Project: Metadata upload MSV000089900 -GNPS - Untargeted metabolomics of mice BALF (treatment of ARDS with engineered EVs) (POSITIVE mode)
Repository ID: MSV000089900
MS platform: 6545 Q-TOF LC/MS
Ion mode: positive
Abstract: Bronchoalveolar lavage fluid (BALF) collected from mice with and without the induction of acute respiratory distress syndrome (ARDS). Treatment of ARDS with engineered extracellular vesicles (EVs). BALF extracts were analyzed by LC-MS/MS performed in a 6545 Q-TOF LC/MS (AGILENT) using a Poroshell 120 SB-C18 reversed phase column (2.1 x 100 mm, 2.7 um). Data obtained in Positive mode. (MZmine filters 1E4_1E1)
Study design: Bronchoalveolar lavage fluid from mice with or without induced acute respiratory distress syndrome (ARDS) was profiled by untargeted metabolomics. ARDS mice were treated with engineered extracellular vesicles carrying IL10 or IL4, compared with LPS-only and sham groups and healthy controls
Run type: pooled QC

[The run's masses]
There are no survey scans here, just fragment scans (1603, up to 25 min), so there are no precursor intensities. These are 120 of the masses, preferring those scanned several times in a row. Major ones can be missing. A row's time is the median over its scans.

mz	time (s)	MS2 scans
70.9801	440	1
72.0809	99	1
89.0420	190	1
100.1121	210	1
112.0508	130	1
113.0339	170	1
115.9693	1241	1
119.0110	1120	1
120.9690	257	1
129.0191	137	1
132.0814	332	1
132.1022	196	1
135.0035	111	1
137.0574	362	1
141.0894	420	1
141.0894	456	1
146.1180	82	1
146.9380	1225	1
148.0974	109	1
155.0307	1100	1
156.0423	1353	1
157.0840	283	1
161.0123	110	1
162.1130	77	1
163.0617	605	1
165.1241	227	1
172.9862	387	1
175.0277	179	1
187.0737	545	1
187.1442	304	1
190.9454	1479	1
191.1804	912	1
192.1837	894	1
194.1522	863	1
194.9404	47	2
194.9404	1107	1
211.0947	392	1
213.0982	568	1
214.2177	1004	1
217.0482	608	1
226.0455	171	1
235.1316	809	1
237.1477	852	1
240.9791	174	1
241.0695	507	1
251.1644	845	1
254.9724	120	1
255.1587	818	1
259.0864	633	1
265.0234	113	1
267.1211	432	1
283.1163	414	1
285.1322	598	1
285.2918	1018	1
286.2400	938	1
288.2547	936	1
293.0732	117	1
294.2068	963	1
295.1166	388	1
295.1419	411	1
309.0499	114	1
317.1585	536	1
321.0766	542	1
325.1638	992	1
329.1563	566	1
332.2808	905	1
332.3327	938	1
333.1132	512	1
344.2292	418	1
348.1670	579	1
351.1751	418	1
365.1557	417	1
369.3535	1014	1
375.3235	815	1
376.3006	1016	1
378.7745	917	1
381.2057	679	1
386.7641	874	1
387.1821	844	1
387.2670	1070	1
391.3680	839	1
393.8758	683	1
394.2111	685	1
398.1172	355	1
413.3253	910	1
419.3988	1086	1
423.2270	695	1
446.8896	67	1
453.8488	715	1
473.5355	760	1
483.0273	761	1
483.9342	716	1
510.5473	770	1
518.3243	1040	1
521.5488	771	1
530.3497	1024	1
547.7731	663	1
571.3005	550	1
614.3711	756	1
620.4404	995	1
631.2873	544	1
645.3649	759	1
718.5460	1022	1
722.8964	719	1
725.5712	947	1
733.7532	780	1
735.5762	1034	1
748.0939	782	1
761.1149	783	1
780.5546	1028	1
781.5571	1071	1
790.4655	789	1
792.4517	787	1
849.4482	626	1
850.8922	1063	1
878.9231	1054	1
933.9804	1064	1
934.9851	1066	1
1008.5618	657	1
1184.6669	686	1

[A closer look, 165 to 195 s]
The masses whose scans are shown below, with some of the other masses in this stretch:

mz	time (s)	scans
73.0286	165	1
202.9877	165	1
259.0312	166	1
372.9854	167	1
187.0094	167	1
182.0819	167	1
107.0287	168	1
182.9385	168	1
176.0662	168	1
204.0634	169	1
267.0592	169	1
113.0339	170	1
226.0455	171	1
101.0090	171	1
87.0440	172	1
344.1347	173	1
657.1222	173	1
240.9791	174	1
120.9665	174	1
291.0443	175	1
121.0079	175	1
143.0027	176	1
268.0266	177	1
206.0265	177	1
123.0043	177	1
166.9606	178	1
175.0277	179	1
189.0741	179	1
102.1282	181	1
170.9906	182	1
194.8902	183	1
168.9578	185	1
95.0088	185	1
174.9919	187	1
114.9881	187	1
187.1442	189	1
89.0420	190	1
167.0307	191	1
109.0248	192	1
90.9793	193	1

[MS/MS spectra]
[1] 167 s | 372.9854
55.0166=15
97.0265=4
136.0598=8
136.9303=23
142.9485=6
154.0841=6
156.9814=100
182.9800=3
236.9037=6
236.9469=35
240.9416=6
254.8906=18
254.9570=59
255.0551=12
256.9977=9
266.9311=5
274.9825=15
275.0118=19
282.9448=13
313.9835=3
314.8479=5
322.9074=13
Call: Likely inorganic or metal-containing ion.

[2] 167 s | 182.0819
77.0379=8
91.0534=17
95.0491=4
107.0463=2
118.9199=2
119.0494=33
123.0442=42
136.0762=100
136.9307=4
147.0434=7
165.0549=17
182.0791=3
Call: [M+H]+, C9H11NO3, OC(=O)C(N)Cc1ccc(O)cc1, Tyrosine [level 2] Isomers are not excluded. Class: Organic acids and derivatives > Carboxylic acids and derivatives.
Fragment ions: 77.0379 C6H5+; 95.0491 C6H7O+; 119.0494 C8H7O+; 123.0442 C7H7O2+; 136.0762 C8H10NO+; 147.0434 C9H7O2+; 165.0549 C9H9O3+

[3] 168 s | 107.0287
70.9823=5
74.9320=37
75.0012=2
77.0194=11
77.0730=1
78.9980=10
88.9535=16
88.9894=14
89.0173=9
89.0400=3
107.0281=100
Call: Losses from the precursor: H2O to 89.0173, C2H4 to 78.9980.

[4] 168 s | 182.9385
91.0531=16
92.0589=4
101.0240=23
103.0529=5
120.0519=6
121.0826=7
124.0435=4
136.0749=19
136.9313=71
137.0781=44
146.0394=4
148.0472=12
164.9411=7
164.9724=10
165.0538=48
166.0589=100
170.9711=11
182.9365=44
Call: Ion formula probably C5H2ClNaO2P+. A better scan would help confirm this.

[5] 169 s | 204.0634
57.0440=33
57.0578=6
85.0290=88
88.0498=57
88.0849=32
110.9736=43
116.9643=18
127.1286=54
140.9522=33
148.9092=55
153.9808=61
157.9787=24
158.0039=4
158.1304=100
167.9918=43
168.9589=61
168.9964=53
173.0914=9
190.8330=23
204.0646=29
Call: Appears at about the same time as scan 2, and the two masses fit one molecule, C9H11NO3, as [M+H]+ there and [M+Na]+ here. So this ion is probably C9H11NNaO3+.

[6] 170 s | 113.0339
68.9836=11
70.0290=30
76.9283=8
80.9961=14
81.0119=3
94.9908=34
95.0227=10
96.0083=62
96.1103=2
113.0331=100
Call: Losses from the precursor: H2O to 95.0227.

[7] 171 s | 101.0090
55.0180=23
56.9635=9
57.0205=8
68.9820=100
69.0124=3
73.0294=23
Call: Likely inorganic or metal-containing ion.

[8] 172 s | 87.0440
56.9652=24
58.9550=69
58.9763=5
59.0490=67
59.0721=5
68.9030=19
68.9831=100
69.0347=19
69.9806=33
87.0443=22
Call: Ion formula probably C4H7O2+. Some main peaks are unassigned, so the spectrum may be mixed.

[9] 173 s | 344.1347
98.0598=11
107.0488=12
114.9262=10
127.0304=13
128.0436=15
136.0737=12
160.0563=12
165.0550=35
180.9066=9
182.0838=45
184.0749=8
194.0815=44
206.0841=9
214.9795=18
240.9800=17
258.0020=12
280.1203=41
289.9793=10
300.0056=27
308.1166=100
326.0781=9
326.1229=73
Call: Composition C15H22NO8+; not identified further.

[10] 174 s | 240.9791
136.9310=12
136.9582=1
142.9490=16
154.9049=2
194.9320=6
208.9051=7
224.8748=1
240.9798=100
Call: Likely inorganic or metal-containing ion.

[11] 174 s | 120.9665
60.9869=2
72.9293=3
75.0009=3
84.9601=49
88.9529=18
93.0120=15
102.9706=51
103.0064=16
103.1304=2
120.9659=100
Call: Likely inorganic or metal-containing ion.

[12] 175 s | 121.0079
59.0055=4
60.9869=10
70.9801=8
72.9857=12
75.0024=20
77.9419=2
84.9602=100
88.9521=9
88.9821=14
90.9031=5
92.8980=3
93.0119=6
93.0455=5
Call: Likely inorganic or metal-containing ion.

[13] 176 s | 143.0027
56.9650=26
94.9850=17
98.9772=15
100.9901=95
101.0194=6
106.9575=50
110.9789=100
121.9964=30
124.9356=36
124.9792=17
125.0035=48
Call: Likely inorganic or metal-containing ion.

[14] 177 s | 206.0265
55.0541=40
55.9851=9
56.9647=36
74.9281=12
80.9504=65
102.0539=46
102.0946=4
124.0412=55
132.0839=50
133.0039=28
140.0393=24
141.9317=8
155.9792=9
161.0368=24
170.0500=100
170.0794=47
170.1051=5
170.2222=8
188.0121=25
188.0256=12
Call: Losses from the precursor: HCl to 170.0500.

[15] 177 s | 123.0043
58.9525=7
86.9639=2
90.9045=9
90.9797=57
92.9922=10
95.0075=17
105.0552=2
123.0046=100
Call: Likely inorganic or metal-containing ion.

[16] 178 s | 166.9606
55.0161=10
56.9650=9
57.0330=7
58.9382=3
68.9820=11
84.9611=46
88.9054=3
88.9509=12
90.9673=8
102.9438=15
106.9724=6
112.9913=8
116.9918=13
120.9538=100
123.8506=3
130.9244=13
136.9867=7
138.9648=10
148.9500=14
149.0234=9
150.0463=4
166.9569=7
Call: Likely inorganic or metal-containing ion.

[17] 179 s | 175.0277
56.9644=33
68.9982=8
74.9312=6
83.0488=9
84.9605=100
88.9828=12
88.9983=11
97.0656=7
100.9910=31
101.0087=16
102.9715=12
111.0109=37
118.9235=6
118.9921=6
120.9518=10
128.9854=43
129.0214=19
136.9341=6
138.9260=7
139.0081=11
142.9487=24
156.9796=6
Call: Likely inorganic or metal-containing ion.

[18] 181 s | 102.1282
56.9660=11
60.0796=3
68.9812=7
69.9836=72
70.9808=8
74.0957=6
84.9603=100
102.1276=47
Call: Composition C6H16N+; not identified further. Some main peaks are unassigned, so the spectrum may be mixed.

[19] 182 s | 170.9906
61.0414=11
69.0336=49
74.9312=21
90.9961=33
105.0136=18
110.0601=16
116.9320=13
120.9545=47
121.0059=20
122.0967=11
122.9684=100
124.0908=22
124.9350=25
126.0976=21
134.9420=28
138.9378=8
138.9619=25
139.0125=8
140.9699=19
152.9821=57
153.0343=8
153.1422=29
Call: Composition C4H4NaO6+; not identified further. A better scan would help confirm this. Some main peaks are unassigned, so the spectrum may be mixed.

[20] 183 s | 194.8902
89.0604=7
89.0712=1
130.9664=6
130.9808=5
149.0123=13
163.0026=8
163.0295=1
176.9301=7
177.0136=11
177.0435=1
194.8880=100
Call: Not annotated.

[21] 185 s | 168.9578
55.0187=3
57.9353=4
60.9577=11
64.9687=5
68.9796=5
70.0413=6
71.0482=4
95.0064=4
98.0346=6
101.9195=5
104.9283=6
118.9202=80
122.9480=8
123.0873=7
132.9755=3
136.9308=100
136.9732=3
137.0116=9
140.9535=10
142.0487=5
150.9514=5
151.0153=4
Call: Likely inorganic or metal-containing ion.

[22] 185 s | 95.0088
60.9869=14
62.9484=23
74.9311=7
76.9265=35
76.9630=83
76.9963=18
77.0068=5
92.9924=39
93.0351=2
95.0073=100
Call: Likely inorganic or metal-containing ion. A better scan would help confirm this.

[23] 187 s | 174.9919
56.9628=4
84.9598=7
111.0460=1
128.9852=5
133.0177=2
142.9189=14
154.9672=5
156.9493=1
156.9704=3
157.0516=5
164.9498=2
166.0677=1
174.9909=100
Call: Likely inorganic or metal-containing ion.

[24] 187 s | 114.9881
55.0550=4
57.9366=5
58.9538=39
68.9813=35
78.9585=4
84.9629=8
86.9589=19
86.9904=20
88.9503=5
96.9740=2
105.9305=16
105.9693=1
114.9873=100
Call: Likely inorganic or metal-containing ion.

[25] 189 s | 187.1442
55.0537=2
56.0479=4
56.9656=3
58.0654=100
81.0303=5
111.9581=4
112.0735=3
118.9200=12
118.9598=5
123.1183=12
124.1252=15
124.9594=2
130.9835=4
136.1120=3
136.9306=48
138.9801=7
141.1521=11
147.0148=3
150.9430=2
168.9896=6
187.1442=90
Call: [M+H]+ of C9H18N2O2; best candidate, uncertain: 2,2,6,6-tetramethyl-4-nitropiperidine, CC1(C)CC([N+](=O)[O-])CC(C)(C)N1. A better scan would help confirm this.
Fragment ions: 58.0654 C3H8N+; 187.1442 precursor
Possible structures for C9H18N2O2 [M+H]+ (probability): 0.56 2,2,6,6-tetramethyl-4-nitropiperidine, CC1(C)CC([N+](=O)[O-])CC(C)(C)N1; 0.44 other

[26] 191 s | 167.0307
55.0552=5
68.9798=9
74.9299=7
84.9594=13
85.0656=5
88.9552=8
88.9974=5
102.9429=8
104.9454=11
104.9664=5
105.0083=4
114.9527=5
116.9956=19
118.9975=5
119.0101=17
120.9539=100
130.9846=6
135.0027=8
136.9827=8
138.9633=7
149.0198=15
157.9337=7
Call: Likely inorganic or metal-containing ion.

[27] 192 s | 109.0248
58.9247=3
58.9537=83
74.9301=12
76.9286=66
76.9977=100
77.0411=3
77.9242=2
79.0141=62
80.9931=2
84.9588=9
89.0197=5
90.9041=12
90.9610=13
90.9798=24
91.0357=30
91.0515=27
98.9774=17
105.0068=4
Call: Losses from the precursor: CH2O to 79.0141, CH4O to 76.9977.

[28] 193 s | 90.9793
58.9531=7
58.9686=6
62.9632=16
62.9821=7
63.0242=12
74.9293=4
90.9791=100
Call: Likely inorganic or metal-containing ion.

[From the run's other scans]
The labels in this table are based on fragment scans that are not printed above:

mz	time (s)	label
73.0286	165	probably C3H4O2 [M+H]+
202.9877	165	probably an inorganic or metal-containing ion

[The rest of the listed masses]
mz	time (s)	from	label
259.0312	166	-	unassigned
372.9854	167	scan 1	probably an inorganic or metal-containing ion
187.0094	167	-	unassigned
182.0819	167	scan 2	putatively Tyrosine, C9H11NO3 [M+H]+
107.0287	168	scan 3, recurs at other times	unassigned (perhaps background, or a peak's tail)
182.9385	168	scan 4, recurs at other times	tentatively C5H2ClNaO2P+ (perhaps background, or a peak's tail)
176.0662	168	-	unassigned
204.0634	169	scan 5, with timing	probably [M+Na]+ of the molecule that gives 182.0819 (putatively Tyrosine)
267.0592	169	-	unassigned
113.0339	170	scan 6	unassigned
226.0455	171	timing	probably [M+2Na-H]+ of the molecule that gives 182.0819 (putatively Tyrosine)
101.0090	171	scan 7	probably an inorganic or metal-containing ion
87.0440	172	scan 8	tentatively C4H7O2+ (the spectrum may be mixed)
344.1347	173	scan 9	probably C15H22NO8+
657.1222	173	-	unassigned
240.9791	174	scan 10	probably an inorganic or metal-containing ion
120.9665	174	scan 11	probably an inorganic or metal-containing ion
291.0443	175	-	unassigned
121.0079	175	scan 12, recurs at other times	probably an inorganic or metal-containing ion (perhaps background, or a peak's tail)
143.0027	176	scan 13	probably an inorganic or metal-containing ion
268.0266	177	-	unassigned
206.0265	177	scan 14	unassigned
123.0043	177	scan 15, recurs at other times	probably an inorganic or metal-containing ion (perhaps background, or a peak's tail)
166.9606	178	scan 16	probably an inorganic or metal-containing ion
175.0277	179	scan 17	probably an inorganic or metal-containing ion
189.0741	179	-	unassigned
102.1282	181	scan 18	probably C6H16N+ (the spectrum may be mixed)
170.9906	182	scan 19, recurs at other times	probably C4H4NaO6+ (the spectrum may be mixed) (perhaps background, or a peak's tail)
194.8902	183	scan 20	unassigned
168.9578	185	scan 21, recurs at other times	probably an inorganic or metal-containing ion (perhaps background, or a peak's tail)
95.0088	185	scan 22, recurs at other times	probably an inorganic or metal-containing ion (perhaps background, or a peak's tail)
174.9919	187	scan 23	probably an inorganic or metal-containing ion
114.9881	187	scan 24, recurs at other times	probably an inorganic or metal-containing ion (perhaps background, or a peak's tail)
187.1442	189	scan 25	tentatively 2,2,6,6-tetramethyl-4-nitropiperidine, C9H18N2O2 [M+H]+, usually a lab contaminant
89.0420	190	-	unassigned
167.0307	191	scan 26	probably an inorganic or metal-containing ion
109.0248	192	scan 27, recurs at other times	unassigned (perhaps background, or a peak's tail)
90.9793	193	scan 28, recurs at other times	probably an inorganic or metal-containing ion (perhaps background, or a peak's tail)

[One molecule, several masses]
- At 167 s, 3 masses probably come from one molecule, putatively Tyrosine (C9H11NO3): 182.0819 [M+H]+, 204.0634 [M+Na]+ and 226.0455 [M+2Na-H]+.